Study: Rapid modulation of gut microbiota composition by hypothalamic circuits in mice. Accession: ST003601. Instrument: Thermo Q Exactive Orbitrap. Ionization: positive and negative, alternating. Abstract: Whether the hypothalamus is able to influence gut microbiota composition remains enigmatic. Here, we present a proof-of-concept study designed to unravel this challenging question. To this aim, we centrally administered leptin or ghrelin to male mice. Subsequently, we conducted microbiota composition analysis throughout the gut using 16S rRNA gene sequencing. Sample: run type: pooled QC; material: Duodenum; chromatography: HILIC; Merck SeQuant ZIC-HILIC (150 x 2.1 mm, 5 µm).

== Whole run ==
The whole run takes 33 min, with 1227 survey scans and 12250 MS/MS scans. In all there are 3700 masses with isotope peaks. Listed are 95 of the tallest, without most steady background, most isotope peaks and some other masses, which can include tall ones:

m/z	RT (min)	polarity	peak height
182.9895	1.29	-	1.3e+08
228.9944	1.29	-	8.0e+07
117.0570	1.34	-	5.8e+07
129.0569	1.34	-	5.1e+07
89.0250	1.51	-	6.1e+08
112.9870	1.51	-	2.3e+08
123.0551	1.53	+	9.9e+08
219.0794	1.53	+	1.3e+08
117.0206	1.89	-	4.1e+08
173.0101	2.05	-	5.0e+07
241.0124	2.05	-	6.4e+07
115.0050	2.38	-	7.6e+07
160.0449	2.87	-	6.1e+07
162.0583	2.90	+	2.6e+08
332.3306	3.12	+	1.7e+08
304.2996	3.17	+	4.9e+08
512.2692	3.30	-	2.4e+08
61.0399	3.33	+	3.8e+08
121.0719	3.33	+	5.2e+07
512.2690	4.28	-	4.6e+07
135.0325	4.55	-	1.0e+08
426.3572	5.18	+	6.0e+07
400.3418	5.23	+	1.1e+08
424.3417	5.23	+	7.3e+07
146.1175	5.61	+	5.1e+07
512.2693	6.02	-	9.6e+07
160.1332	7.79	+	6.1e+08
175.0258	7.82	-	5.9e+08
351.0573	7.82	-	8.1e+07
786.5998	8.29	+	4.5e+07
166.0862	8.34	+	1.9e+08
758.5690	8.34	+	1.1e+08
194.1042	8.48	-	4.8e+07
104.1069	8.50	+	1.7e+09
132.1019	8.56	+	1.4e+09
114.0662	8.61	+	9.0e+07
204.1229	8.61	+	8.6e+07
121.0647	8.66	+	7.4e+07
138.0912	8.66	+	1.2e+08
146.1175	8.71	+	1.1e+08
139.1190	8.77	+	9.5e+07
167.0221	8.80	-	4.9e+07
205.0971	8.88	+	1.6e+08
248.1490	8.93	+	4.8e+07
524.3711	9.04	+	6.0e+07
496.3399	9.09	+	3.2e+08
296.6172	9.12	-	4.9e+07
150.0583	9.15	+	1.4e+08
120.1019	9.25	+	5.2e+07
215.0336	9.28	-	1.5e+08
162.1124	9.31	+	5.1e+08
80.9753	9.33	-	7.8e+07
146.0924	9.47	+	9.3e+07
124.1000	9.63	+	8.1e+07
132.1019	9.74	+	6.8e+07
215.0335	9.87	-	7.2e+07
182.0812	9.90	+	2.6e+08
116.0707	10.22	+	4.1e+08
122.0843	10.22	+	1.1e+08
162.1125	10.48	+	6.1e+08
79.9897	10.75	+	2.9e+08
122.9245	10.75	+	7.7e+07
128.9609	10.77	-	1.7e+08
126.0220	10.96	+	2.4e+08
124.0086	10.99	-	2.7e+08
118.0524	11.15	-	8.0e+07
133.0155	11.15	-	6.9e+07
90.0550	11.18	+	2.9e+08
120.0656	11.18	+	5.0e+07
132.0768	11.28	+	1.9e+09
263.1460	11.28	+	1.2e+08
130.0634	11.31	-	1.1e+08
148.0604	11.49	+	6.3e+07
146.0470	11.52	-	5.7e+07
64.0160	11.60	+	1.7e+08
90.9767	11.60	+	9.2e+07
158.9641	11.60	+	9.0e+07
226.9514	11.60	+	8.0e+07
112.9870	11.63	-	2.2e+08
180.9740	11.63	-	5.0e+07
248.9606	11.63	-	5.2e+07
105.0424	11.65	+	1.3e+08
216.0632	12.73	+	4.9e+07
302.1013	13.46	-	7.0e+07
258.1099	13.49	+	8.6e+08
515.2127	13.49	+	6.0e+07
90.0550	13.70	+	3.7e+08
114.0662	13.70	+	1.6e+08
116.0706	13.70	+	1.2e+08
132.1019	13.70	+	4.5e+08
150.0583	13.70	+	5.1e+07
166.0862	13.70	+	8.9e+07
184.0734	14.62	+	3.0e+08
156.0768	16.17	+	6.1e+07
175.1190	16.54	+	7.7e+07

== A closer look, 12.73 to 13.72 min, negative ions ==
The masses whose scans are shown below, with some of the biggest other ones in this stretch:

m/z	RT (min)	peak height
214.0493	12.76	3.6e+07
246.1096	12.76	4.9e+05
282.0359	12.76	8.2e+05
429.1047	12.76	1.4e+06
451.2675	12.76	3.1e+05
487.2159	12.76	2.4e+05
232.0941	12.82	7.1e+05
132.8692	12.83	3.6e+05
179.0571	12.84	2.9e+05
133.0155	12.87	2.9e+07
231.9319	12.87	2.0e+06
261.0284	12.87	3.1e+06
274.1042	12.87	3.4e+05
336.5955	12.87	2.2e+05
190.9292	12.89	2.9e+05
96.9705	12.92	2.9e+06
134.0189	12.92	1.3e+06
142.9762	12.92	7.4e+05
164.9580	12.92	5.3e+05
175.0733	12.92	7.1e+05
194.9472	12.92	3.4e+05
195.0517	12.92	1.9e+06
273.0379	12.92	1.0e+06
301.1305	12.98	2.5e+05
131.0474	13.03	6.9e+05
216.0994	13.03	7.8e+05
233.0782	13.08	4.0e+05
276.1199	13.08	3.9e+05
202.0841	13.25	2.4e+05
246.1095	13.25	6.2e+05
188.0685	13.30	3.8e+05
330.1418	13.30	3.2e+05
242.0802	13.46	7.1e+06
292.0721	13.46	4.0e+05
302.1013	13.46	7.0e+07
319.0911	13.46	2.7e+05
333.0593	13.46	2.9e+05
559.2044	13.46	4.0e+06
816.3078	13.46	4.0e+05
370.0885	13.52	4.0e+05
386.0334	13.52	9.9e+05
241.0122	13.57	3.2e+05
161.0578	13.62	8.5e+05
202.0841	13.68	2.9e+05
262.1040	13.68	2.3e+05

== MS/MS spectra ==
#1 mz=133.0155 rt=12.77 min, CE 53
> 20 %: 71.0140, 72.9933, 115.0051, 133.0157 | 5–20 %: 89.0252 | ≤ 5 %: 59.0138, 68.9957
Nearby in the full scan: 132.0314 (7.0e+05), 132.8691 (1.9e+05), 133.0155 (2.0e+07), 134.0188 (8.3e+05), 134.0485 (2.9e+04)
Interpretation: Best ion formula, uncertain: C5HN4O-. This scan alone may not settle the call.

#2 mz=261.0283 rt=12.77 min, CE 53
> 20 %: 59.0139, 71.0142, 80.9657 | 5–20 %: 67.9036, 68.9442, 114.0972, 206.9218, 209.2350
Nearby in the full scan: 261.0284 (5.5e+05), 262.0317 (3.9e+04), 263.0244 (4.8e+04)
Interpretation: Neutral losses: C6H12O6 to 80.9657. Tentative formulas, best first: C6H13O9S-, score 0.88. If right, neutral C6H14O9S, [M-H]-. If C6H13O9S-: peaks explained: 80.9657 HO3S-, 71.0142 C3H3O2-, 59.0139 C2H3O2-.

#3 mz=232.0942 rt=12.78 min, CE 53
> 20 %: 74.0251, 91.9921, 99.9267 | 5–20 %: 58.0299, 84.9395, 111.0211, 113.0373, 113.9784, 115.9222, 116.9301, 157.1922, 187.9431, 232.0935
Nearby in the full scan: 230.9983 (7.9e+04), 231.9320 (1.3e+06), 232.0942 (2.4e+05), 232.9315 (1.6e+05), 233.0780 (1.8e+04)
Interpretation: Fragments with one fitting formula: 74.0251 C2H4NO2-, 58.0299 C2H4NO-. The spectrum may be mixed.

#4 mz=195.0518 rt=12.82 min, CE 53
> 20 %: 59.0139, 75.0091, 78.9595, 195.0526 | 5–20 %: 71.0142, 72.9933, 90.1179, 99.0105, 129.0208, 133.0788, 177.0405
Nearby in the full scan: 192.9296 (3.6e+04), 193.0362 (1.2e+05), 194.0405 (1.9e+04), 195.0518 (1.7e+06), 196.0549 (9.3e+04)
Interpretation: Best ion formula, uncertain: C6H11O7-. (p = 0.89). Class: Organooxygen compounds.
Peak formulas, by exact mass:
- m/z 59.0139 C2H3O2-
- m/z 71.0142 C3H3O2-
- m/z 72.9933 C2HO3-
- m/z 75.0091 C2H3O3-
- m/z 177.0405 C6H9O6- (H2O lost)
- m/z 195.0526 precursor

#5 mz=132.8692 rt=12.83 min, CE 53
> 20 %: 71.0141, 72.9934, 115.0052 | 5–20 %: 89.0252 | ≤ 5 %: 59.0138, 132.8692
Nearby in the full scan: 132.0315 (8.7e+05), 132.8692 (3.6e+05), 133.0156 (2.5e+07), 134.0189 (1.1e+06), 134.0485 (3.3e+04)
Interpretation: Unassigned. The spectrum may be mixed.

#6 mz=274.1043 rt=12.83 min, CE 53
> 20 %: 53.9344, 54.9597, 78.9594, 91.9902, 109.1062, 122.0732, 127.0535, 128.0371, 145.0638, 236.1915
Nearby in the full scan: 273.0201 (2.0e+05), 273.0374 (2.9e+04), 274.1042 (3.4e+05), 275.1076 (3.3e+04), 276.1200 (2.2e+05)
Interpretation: Best ion formula, uncertain: C10H16N3O6-. Some main peaks are unassigned, so the spectrum may be mixed.

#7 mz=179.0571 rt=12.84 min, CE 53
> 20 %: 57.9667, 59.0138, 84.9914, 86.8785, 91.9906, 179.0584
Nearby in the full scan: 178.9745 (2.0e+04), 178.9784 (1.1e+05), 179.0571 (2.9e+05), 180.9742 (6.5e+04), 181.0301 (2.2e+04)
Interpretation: Best ion formula, uncertain: C7H7N4O2-. This scan alone may not settle the call. Some main peaks are unassigned, so the spectrum may be mixed.

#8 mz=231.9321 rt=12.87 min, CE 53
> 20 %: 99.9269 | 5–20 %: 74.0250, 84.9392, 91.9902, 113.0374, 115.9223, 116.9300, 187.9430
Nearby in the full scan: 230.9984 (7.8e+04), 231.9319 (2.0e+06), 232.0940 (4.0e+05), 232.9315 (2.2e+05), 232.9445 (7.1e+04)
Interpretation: Reads as inorganic or metal-containing ion. (p = 0.80)

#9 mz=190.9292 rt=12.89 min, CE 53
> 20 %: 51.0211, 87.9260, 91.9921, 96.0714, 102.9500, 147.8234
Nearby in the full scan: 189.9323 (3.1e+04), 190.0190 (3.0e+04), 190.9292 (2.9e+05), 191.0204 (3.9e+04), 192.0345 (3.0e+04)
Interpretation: Reads as inorganic or metal-containing ion. This scan alone may not settle the call. (p = 0.78)

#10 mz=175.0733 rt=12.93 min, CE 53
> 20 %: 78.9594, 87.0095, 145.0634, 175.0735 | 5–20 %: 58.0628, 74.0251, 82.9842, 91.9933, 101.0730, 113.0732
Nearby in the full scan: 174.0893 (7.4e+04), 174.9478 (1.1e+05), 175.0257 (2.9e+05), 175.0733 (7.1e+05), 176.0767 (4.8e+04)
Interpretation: Neutral losses: CH2O to 145.0634, C2H2O3 to 101.0730. Fragments with one fitting formula: 74.0251 C2H4NO2-.

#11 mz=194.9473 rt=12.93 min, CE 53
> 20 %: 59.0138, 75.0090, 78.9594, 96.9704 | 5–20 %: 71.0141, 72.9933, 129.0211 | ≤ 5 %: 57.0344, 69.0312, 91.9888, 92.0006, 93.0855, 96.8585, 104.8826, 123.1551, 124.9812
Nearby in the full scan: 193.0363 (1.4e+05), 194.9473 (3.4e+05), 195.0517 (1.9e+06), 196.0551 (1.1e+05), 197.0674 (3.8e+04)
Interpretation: Probably not a sample metabolite as such: salt cluster ion, C2H5O6PK-. This scan alone may not settle the call. (p = 0.88) The spectrum may be mixed.

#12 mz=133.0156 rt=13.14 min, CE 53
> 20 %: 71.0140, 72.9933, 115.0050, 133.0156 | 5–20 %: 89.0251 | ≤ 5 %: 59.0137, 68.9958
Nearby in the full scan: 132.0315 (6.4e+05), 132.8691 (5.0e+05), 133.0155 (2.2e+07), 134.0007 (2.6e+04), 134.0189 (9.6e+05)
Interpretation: Best ion formula, uncertain: C5HN4O-. This scan alone may not settle the call.

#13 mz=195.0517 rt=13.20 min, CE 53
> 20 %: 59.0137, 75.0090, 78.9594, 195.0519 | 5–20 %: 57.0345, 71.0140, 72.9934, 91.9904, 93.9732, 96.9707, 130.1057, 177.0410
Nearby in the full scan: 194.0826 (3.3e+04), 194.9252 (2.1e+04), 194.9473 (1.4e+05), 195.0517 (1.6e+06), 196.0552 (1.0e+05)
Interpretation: Best ion formula, uncertain: C6H11O7-. (p = 0.89). Class: Organooxygen compounds.
Peak formulas, by exact mass:
- m/z 57.0345 C3H5O-
- m/z 59.0137 C2H3O2-
- m/z 71.0140 C3H3O2-
- m/z 72.9934 C2HO3-
- m/z 75.0090 C2H3O3-
- m/z 177.0410 C6H9O6- (H2O lost)
- m/z 195.0519 precursor

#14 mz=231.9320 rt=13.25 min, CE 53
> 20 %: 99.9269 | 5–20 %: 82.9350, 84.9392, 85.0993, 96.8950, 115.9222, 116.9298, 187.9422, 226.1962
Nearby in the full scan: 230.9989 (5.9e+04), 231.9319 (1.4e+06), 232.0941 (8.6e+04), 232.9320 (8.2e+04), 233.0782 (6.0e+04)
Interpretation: Reads as inorganic or metal-containing ion. (p = 0.80)

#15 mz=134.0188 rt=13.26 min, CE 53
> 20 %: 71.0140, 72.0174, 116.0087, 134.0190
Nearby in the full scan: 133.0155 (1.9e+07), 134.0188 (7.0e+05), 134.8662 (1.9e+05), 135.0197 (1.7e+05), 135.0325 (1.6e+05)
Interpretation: Best ion formula, uncertain: C5HN4O-. What was isolated is the M+1 isotope of that ion.

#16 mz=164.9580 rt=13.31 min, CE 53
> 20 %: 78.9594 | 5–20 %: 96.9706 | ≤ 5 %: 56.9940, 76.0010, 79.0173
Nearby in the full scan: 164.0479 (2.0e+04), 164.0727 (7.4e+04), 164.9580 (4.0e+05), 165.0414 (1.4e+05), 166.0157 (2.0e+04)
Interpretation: Reads as inorganic or metal-containing ion. (p = 0.65)

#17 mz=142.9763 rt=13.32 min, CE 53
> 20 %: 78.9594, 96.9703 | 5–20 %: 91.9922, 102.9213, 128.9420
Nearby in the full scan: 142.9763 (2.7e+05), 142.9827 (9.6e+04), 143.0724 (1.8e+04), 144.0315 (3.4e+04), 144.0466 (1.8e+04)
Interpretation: Neutral losses: CH2O2 to 96.9703, CH2O2 + H2O to 78.9594.

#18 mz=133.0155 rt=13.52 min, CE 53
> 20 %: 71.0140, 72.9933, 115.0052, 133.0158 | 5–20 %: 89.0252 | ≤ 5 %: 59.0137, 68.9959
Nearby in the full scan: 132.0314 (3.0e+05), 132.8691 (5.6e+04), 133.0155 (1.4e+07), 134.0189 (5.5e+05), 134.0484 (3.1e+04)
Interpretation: Best ion formula, uncertain: C5HN4O-. This scan alone may not settle the call.

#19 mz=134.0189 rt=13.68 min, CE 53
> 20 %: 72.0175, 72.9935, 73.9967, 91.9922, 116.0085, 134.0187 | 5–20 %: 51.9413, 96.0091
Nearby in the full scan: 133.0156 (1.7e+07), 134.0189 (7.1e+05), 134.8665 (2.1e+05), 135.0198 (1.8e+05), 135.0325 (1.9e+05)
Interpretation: Best ion formula, uncertain: C5HN4O-. What was isolated is the M+1 isotope of that ion.

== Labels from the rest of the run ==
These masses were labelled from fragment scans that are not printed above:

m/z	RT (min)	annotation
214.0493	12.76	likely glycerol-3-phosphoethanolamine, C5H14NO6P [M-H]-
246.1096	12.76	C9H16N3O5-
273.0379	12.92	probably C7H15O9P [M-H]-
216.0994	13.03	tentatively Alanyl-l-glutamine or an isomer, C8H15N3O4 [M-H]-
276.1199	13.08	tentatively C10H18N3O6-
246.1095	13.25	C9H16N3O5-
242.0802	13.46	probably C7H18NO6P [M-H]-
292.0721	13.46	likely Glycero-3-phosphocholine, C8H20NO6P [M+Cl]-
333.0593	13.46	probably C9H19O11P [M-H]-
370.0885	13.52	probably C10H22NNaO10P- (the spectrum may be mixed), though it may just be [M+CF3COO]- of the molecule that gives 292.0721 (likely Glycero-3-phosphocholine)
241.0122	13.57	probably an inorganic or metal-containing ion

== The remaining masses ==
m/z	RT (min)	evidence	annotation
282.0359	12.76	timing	probably [M-H+HCOONa]- of the molecule that gives 214.0493 (likely glycerol-3-phosphoethanolamine)
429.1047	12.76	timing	probably [2M-H]- of the molecule that gives 214.0493 (likely glycerol-3-phosphoethanolamine)
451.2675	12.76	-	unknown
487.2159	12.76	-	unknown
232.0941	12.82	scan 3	unknown
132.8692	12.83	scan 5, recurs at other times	unknown (perhaps background, or a peak's tail)
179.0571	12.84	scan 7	tentatively C7H7N4O2- (the spectrum may be mixed)
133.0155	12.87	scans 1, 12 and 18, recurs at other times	tentatively C5HN4O- (perhaps background, or a peak's tail)
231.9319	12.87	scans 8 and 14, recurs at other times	probably an inorganic or metal-containing ion (perhaps background, or a peak's tail)
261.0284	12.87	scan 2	unknown
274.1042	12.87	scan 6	tentatively C10H16N3O6- (the spectrum may be mixed)
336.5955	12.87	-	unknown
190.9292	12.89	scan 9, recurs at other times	probably an inorganic or metal-containing ion (perhaps background, or a peak's tail)
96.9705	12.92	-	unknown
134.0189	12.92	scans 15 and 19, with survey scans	probably an isotope peak of 133.0155
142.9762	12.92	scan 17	unknown
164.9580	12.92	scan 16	probably an inorganic or metal-containing ion
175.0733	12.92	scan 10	unknown
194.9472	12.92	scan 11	probably a salt cluster ion
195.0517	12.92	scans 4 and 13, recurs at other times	tentatively C6H11O7- (perhaps background, or a peak's tail)
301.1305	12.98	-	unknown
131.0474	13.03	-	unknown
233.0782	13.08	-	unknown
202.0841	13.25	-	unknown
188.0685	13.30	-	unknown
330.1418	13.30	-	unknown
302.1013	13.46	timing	probably [M+HCOO]- of the molecule that gives 292.0721 (likely Glycero-3-phosphocholine)
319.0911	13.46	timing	probably [M+NO3]- of the molecule that gives 292.0721 (likely Glycero-3-phosphocholine)
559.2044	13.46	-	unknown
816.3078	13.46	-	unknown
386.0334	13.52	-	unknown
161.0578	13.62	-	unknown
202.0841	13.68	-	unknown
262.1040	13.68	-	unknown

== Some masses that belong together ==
- At 12.76 min, 3 masses probably come from one molecule, likely glycerol-3-phosphoethanolamine (C5H14NO6P): 214.0493 [M-H]-, 282.0359 [M-H+HCOONa]- and 429.1047 [2M-H]-.
- At 13.46 min, 3 masses probably come from one molecule, likely Glycero-3-phosphocholine (C8H20NO6P): 292.0721 [M+Cl]-, 302.1013 [M+HCOO]- and 319.0911 [M+NO3]-.